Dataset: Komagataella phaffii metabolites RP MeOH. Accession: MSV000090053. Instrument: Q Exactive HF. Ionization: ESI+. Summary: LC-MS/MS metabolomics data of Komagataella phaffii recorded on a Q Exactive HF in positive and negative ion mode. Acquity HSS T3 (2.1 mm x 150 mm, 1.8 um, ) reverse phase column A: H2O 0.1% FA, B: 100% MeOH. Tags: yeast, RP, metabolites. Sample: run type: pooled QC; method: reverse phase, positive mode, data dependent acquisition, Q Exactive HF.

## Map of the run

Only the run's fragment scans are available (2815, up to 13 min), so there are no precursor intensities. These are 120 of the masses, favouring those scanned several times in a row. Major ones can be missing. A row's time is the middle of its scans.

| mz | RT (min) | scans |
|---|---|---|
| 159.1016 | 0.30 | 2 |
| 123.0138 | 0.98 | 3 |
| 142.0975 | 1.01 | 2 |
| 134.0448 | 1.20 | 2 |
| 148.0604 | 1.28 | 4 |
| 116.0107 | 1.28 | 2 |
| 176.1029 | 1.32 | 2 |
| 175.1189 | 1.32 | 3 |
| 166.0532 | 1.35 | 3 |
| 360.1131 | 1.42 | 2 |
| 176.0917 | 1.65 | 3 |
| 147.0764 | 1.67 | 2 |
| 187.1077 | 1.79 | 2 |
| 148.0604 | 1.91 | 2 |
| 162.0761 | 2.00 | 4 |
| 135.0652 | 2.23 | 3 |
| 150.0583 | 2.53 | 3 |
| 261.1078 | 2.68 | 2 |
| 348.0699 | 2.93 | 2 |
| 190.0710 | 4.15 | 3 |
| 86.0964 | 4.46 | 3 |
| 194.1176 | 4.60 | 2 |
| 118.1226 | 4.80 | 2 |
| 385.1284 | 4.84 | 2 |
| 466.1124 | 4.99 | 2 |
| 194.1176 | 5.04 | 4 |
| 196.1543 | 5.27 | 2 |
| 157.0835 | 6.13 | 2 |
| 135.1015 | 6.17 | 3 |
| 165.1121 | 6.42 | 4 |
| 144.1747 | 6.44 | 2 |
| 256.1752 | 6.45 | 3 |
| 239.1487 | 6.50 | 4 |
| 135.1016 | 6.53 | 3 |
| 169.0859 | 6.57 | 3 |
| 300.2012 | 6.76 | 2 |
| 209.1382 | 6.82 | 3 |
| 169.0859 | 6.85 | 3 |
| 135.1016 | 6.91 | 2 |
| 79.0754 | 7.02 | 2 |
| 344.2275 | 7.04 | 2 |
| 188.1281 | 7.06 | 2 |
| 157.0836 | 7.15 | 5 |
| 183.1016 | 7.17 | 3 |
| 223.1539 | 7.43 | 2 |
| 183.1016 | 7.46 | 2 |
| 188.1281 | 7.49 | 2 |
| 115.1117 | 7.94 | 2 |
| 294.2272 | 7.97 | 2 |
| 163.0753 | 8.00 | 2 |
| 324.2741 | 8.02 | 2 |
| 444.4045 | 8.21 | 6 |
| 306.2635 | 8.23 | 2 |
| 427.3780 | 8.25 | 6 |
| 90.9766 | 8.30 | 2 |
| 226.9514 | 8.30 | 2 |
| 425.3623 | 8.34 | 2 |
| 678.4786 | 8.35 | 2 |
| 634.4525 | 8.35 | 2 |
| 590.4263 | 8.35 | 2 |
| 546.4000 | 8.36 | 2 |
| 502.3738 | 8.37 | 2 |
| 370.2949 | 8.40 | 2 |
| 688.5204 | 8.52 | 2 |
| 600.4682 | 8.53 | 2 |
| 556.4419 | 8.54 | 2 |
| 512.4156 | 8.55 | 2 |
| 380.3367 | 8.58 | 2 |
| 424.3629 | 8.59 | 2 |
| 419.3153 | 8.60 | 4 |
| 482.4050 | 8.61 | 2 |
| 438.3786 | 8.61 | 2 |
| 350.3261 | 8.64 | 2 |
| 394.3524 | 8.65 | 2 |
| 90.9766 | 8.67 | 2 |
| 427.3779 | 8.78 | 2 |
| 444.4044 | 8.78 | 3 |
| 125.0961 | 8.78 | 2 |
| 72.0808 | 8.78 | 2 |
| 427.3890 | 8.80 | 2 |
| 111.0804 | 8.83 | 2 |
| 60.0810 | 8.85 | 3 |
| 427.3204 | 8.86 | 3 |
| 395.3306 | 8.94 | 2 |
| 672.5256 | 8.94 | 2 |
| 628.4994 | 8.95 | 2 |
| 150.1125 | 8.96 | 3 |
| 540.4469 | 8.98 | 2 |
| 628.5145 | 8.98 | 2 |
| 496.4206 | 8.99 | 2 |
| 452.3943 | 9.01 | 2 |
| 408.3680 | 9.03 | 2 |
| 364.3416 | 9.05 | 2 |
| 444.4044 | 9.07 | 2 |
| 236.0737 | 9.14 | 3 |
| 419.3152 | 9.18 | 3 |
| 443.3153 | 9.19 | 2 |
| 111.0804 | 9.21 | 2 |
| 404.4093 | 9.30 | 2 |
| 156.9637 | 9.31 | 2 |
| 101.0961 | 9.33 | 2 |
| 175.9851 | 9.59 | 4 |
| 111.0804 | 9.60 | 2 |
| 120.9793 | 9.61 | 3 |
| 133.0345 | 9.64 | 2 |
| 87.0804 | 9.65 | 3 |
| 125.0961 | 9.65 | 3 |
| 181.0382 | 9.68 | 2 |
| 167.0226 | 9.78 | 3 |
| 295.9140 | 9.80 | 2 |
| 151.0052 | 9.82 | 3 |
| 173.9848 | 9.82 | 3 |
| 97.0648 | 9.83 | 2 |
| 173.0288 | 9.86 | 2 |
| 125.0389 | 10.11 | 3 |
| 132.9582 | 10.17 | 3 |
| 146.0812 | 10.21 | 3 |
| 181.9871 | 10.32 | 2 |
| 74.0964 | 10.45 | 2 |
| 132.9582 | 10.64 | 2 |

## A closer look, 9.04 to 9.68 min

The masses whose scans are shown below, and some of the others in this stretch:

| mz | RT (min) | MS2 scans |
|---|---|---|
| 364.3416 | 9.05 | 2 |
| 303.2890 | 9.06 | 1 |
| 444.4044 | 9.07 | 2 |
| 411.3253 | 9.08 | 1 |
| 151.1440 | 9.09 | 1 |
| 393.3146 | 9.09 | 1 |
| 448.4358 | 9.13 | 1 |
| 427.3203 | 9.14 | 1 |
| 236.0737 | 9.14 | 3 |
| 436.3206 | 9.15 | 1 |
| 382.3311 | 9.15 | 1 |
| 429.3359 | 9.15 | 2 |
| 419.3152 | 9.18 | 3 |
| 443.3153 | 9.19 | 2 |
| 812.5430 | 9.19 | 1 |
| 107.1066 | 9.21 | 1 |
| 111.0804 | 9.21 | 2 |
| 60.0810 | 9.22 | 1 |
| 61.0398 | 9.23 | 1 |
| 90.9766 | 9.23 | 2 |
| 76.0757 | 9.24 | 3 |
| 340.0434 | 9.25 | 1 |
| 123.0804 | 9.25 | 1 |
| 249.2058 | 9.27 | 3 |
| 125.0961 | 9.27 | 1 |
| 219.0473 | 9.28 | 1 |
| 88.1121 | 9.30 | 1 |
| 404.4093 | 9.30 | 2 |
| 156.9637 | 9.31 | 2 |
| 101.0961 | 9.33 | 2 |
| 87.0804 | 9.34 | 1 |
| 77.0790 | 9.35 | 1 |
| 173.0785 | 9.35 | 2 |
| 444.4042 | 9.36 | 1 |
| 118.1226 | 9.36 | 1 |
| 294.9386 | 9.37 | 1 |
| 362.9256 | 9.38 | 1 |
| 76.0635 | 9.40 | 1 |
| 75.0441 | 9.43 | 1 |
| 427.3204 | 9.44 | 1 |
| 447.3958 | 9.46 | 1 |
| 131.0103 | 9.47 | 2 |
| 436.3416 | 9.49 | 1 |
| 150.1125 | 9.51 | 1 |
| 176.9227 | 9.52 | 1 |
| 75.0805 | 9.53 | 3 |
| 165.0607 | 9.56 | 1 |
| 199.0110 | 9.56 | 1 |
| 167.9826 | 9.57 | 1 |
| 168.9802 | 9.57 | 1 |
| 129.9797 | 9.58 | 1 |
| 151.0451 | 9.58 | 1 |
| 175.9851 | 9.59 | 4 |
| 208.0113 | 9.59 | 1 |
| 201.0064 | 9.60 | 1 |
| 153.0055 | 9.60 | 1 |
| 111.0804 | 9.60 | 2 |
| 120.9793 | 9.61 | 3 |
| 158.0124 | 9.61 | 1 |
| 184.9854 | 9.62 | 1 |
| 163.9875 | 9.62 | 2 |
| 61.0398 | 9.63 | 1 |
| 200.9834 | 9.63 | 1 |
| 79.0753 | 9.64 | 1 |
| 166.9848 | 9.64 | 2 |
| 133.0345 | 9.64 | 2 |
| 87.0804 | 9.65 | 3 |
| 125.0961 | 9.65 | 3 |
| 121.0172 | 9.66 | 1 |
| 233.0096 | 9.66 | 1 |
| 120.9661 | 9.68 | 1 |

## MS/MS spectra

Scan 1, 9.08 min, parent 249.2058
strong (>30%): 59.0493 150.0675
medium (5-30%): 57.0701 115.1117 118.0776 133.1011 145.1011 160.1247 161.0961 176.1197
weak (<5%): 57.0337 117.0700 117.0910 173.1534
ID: Likely formula C13H28O4 ([M+H]+, ion C13H29O4+). Estimated probability 0.90. Likely class: Organooxygen compounds.
Annotated peaks: m/z 133.1011 C10H13+; m/z 117.0910 C6H13O2+; m/z 115.1117 C7H15O+; m/z 59.0493 C3H7O+; m/z 57.0701 C4H9+
Ranked candidates for C13H28O4 [M+H]+: Tri(propylene glycol) butyl ether, CCCCOCC(C)OCC(C)OCC(C)O: 11%; 2-[2-(2-butoxypropoxy)propoxy]propan-1-ol, CCCCOC(C)COC(C)COC(C)CO: 4%; 3-[3-(3-butoxypropoxy)propoxy]propan-1-ol, CCCCOCCCOCCCOCCCO: 3%; something else: 82%

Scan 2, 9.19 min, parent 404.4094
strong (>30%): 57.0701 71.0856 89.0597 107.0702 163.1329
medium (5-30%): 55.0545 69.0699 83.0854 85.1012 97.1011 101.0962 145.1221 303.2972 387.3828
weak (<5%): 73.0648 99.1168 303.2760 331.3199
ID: Tentatively 2-(2-icosoxyethoxy)ethanol, CCCCCCCCCCCCCCCCCCCCOCCOCCO or a related isomer (C24H50O3, [M+NH4]+). Estimated probability 0.62.
Annotated peaks: m/z 387.3828 C24H51O3+ (NH3 lost); m/z 163.1329 C8H19O3+; m/z 145.1221 C8H17O2+; m/z 107.0702 C4H11O3+; m/z 101.0962 C6H13O+; m/z 99.1168 C7H15+; m/z 97.1011 C7H13+; m/z 85.1012 C6H13+; m/z 83.0854 C6H11+; m/z 73.0648 C4H9O+; m/z 71.0856 C5H11+; m/z 69.0699 C5H9+; m/z 57.0701 C4H9+; m/z 55.0545 C4H7+

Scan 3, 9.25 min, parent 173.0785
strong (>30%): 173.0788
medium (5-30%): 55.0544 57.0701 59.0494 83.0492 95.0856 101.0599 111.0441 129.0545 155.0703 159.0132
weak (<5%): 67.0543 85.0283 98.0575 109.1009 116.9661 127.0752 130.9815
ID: Tentative composition C6H14NaO4+. The call may need more than this one scan.

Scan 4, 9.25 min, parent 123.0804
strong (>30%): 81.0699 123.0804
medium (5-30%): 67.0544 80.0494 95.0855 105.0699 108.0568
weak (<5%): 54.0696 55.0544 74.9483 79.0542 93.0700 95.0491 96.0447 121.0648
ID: Likely formula C8H10O ([M+H]+, ion C8H11O+). Estimated probability 0.95. Likely class: Phenols.
Annotated peaks: m/z 123.0804 C8H11O+ precursor; m/z 108.0568 C7H8O+•; m/z 105.0699 C8H9+ (H2O lost); m/z 95.0855 C7H11+ (CO lost); m/z 95.0491 C6H7O+ (C2H4 lost); m/z 93.0700 C7H9+ (CH2O lost); m/z 81.0699 C6H9+ (C2H2O lost); m/z 79.0542 C6H7+ (C2H4O lost); m/z 67.0544 C5H7+ (C3H4O lost); m/z 55.0544 C4H7+ (C4H4O lost)
Ranked candidates for C8H10O [M+H]+: 3,4-Xylenol, Cc1ccc(O)cc1C: 6%; 2-Methylbenzyl alcohol, Cc1ccccc1CO: 4%; 2,4-dimethylphenol, Cc1ccc(O)c(C)c1: 4%; 4-Ethylphenol, CCc1ccc(O)cc1: 4%; 2,6-Xylenol, Cc1cccc(C)c1O: 4%; something else: 78%

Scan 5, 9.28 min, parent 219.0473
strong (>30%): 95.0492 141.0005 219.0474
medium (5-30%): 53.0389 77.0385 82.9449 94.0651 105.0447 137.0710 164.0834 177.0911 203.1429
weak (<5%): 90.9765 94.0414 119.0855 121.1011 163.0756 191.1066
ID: Likely formula C12H10O2S ([M+H]+, ion C12H11O2S+). Estimated probability 0.96. Likely class: Benzene and substituted derivatives.
Annotated peaks: m/z 219.0474 C12H11O2S+ precursor; m/z 141.0005 C6H5O2S+ (C6H6 lost); m/z 95.0492 C6H7O+; m/z 77.0385 C6H5+; m/z 53.0389 C4H5+
Ranked candidates for C12H10O2S [M+H]+: Diphenylsulfone, O=S(=O)(c1ccccc1)c1ccccc1: 43%; something else: 57%

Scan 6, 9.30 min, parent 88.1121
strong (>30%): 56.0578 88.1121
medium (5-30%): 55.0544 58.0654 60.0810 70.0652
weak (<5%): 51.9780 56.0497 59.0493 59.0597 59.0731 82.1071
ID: Composition C5H14N+; not identified further.

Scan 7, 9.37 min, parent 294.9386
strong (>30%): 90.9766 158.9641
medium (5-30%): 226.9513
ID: Reads as salt cluster ion. Estimated probability 0.80.

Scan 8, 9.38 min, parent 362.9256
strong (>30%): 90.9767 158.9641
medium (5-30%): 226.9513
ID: Reads as salt cluster ion. Estimated probability 0.80.

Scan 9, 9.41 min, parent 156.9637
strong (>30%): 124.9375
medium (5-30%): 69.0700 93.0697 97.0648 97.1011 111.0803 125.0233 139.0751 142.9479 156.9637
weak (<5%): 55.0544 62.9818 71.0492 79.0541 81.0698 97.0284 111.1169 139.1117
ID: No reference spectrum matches. Formula: undetermined. Neutral losses: CH4O to 124.9375.

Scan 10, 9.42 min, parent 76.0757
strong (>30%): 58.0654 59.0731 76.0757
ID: [M+H]+ of C3H9NO; best candidate, uncertain: Trimethylamine N-oxide, C[N+](C)(C)[O-]. Estimated probability 0.55. Likely class: Organonitrogen compounds.
Annotated peaks: m/z 76.0757 C3H10NO+ precursor; m/z 58.0654 C3H8N+ (H2O lost)
Ranked candidates for C3H9NO [M+H]+: Trimethylamine N-oxide, C[N+](C)(C)[O-]: 55%; something else: 45%

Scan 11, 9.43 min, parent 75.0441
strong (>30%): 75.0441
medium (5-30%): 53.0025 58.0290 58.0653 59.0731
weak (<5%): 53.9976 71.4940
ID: Likely formula C3H6O2 ([M+H]+, ion C3H7O2+).

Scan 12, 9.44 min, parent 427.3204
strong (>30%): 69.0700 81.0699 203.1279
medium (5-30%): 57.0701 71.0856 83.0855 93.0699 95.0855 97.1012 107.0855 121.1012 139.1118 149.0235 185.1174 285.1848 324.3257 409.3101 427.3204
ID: Tentative composition C28H43O3+. The call may need more than this one scan. Estimated probability 0.54.
Annotated peaks: m/z 427.3204 C28H43O3+ precursor; m/z 409.3101 C28H41O2+ (H2O lost); m/z 285.1848 C19H25O2+; m/z 185.1174 C10H17O3+; m/z 149.0235 C8H5O3+; m/z 139.1118 C9H15O+; m/z 121.1012 C9H13+; m/z 107.0855 C8H11+; m/z 97.1012 C7H13+; m/z 95.0855 C7H11+; m/z 93.0699 C7H9+; m/z 83.0855 C6H11+; m/z 81.0699 C6H9+; m/z 71.0856 C5H11+; m/z 69.0700 C5H9+; m/z 57.0701 C4H9+

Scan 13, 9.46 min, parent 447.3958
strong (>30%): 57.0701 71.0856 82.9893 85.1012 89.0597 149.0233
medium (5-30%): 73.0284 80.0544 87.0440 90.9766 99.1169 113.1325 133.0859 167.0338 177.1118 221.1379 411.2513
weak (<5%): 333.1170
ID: Likely formula C26H55O3P ([M+H]+, ion C26H56O3P+). Estimated probability 0.83.
Annotated peaks: m/z 113.1325 C8H17+; m/z 99.1169 C7H15+; m/z 85.1012 C6H13+; m/z 82.9893 H4O3P+; m/z 71.0856 C5H11+; m/z 57.0701 C4H9+

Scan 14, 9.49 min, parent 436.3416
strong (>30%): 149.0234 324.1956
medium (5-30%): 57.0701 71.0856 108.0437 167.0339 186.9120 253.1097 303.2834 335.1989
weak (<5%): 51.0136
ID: Likely formula C26H42O4 ([M+NH4]+, ion C26H46NO4+). Estimated probability 0.85. Likely class: Benzene and substituted derivatives.
Annotated peaks: m/z 167.0339 C8H7O4+; m/z 149.0234 C8H5O3+; m/z 71.0856 C5H11+; m/z 57.0701 C4H9+
Ranked candidates for C26H42O4 [M+NH4]+: Dinonyl phthalate, CCCCCCCCCOC(=O)c1ccccc1C(=O)OCCCCCCCCC: 11%; Octyl decyl phthalate, CCCCCCCCCCOC(=O)c1ccccc1C(=O)OCCCCCCCC: 5%; 1-O-heptyl 2-O-undecyl benzene-1,2-dicarboxylate, CCCCCCCCCCCOC(=O)c1ccccc1C(=O)OCCCCCCC: 4%; bis(2-ethylheptyl) benzene-1,2-dicarboxylate, CCCCCC(CC)COC(=O)c1ccccc1C(=O)OCC(CC)CCCCC: 3%; something else: 77%

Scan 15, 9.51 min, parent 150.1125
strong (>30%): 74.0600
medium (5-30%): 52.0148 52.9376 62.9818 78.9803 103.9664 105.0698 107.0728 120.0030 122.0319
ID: Tentative composition C6H16NO3+. Estimated probability 0.81.
Annotated peaks: m/z 74.0600 C3H8NO+ (C3H8O2 lost)
Ranked candidates for C6H15NO3 [M+H]+: CC(NCCCO)C(O)O: 19%; CC(CO)NC(C)C(O)O (in silico): 5%; something else: 76%

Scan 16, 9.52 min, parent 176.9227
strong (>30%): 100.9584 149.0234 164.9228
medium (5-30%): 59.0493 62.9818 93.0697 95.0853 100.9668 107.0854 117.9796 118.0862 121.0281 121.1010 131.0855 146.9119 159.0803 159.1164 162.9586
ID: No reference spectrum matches. Formula: undetermined. Neutral losses: CH2O to 146.9119.

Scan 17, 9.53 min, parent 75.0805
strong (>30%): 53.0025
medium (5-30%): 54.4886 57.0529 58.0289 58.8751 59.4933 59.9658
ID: Likely formula C4H10O ([M+H]+, ion C4H11O+).

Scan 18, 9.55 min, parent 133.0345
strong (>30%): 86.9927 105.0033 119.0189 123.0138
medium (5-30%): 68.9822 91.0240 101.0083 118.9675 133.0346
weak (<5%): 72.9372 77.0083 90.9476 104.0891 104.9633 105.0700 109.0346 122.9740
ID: Likely magnesium adduct ion: MgC3H9O4+. Estimated probability 0.97.

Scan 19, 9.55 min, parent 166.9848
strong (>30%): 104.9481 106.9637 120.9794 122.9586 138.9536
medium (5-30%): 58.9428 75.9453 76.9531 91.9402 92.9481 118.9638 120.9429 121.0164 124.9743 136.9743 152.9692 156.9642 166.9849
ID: Reads as inorganic or metal-containing ion. Estimated probability 0.80.

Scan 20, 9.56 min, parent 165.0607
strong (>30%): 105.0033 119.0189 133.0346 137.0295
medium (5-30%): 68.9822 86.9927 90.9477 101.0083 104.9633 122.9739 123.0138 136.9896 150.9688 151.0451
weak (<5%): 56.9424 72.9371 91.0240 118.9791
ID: Likely magnesium adduct ion: MgC4H13O5+. Estimated probability 0.94.

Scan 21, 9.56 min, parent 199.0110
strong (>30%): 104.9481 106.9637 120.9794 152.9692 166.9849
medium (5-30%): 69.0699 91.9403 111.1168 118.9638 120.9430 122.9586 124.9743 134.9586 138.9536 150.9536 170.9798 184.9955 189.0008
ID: Reads as inorganic or metal-containing ion. Estimated probability 0.80.

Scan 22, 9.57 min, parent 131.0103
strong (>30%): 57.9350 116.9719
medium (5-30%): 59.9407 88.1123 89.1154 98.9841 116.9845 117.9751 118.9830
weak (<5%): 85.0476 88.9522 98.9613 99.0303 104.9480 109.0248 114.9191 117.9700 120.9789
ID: Reads as inorganic or metal-containing ion. Estimated probability 0.65.

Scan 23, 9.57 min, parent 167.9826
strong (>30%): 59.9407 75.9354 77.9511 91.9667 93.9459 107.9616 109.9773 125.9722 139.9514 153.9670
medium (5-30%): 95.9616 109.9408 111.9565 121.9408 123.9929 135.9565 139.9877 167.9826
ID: Reads as inorganic or metal-containing ion. Estimated probability 0.80.

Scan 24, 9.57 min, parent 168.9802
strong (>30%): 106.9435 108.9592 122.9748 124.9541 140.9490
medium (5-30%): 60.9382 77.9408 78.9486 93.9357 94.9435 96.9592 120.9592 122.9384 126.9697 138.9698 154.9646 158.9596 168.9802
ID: Reads as inorganic or metal-containing ion. Estimated probability 0.80.

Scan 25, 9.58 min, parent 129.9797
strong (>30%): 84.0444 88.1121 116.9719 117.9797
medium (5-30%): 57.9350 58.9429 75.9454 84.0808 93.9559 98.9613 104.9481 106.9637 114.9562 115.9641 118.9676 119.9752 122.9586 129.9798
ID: Reads as inorganic or metal-containing ion. Estimated probability 0.80.

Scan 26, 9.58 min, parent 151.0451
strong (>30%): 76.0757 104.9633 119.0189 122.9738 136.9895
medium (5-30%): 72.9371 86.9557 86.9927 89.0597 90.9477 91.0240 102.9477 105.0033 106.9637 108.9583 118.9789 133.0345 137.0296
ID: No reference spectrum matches. Formula: undetermined. Neutral losses: H2O to 133.0345, CH4O to 119.0189, C2H6O to 105.0033, C2H4O2 to 91.0240.

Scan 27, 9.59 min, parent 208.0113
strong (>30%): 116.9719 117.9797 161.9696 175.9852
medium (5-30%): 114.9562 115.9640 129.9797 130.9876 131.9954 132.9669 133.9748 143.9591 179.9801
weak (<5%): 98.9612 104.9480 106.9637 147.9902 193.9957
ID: Reads as inorganic or metal-containing ion. Estimated probability 0.80.

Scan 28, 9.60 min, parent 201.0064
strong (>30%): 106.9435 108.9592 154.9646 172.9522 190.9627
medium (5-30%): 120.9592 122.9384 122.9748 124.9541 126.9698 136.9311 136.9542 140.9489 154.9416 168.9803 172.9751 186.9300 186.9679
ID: Reads as inorganic or metal-containing ion. Estimated probability 0.80.

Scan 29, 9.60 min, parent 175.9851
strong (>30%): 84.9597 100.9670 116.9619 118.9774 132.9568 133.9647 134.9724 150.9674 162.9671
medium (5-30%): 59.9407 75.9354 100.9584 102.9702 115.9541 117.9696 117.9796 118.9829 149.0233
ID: Reads as inorganic or metal-containing ion. Estimated probability 0.80.

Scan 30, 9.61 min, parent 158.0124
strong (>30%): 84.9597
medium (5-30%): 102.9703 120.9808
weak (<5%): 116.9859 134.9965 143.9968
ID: Likely calcium adduct ion: CaC4H8NO3+. Estimated probability 0.67.

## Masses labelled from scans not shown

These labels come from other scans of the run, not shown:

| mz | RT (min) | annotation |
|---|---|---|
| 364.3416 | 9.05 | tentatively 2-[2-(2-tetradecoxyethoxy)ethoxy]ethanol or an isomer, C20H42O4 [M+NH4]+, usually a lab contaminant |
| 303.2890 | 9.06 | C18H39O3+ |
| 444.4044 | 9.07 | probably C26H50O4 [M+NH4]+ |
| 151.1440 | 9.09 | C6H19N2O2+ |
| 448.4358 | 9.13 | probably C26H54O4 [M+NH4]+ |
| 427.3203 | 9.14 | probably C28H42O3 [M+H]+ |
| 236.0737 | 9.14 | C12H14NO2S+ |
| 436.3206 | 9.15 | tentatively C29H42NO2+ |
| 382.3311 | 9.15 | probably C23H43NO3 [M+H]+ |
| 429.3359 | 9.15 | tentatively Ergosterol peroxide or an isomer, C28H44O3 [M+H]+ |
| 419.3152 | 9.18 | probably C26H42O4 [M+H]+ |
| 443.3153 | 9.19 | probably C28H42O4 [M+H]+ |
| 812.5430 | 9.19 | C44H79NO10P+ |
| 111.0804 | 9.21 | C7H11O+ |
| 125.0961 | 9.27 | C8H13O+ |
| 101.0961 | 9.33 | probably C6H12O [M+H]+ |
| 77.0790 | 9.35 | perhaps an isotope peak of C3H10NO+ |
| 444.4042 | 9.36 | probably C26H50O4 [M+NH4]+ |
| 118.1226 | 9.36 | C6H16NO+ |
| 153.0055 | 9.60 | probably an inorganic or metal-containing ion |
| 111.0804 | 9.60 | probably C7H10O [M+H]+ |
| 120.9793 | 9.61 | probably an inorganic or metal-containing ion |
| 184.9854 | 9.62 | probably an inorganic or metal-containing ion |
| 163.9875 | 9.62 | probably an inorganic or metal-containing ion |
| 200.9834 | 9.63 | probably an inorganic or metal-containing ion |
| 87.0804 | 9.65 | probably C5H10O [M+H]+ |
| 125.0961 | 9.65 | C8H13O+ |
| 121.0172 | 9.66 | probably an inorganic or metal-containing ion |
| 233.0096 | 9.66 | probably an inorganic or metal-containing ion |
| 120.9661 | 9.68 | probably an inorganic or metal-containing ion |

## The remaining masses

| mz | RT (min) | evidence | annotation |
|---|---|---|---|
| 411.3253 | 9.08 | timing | probably [M+H-H2O]+ of the molecule that gives 429.3359 (tentatively Ergosterol peroxide or an isomer) |
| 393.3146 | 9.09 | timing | probably [M+H-2H2O]+ of the molecule that gives 429.3359 (tentatively Ergosterol peroxide or an isomer) |
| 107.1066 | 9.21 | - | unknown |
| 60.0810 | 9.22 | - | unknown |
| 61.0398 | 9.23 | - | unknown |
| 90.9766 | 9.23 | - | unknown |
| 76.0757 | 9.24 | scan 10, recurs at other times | tentatively Trimethylamine N-oxide, C3H9NO [M+H]+ (perhaps background, or a peak's tail) |
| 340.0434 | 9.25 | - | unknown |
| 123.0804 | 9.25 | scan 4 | probably C8H10O [M+H]+ |
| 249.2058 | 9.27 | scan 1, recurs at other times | probably C13H28O4 [M+H]+ (perhaps background, or a peak's tail) |
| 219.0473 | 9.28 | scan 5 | probably C12H10O2S [M+H]+ |
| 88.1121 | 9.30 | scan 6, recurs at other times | probably C5H14N+ (perhaps background, or a peak's tail) |
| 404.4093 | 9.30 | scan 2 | tentatively 2-(2-icosoxyethoxy)ethanol or an isomer, C24H50O3 [M+NH4]+, usually a lab contaminant |
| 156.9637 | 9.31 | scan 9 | unknown |
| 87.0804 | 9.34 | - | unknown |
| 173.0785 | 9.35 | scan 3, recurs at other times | tentatively C6H14NaO4+ (perhaps background, or a peak's tail) |
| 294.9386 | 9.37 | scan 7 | probably a salt cluster ion |
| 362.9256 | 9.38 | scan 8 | probably a salt cluster ion |
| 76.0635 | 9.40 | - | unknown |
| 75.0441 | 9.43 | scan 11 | probably C3H6O2 [M+H]+ |
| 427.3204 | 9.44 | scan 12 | tentatively C28H43O3+ |
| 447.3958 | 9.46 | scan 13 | probably C26H55O3P [M+H]+ |
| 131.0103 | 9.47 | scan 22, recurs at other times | probably an inorganic or metal-containing ion (perhaps background, or a peak's tail) |
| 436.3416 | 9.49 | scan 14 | probably C26H42O4 [M+NH4]+ |
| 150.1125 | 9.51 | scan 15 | tentatively C6H16NO3+ |
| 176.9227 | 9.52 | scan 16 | unknown |
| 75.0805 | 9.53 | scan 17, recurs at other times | probably C4H10O [M+H]+ (perhaps background, or a peak's tail) |
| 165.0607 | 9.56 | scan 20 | probably a magnesium adduct ion |
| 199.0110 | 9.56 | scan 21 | probably an inorganic or metal-containing ion |
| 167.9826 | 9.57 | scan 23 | probably an inorganic or metal-containing ion |
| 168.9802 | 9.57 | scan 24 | probably an inorganic or metal-containing ion |
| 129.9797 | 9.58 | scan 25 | probably an inorganic or metal-containing ion |
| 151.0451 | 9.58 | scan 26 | unknown |
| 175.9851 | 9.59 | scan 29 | probably an inorganic or metal-containing ion |
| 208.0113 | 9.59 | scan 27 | probably an inorganic or metal-containing ion |
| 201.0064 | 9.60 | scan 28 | probably an inorganic or metal-containing ion |
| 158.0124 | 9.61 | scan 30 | probably a calcium adduct ion |
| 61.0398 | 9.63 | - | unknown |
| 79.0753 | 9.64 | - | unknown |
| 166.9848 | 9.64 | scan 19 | probably an inorganic or metal-containing ion |
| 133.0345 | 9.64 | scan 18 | probably a magnesium adduct ion |

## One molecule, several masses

- At 9.15 min, 3 masses probably come from one molecule, tentatively Ergosterol peroxide or an isomer (C28H44O3): 429.3359 [M+H]+, 411.3253 [M+H-H2O]+ and 393.3146 [M+H-2H2O]+.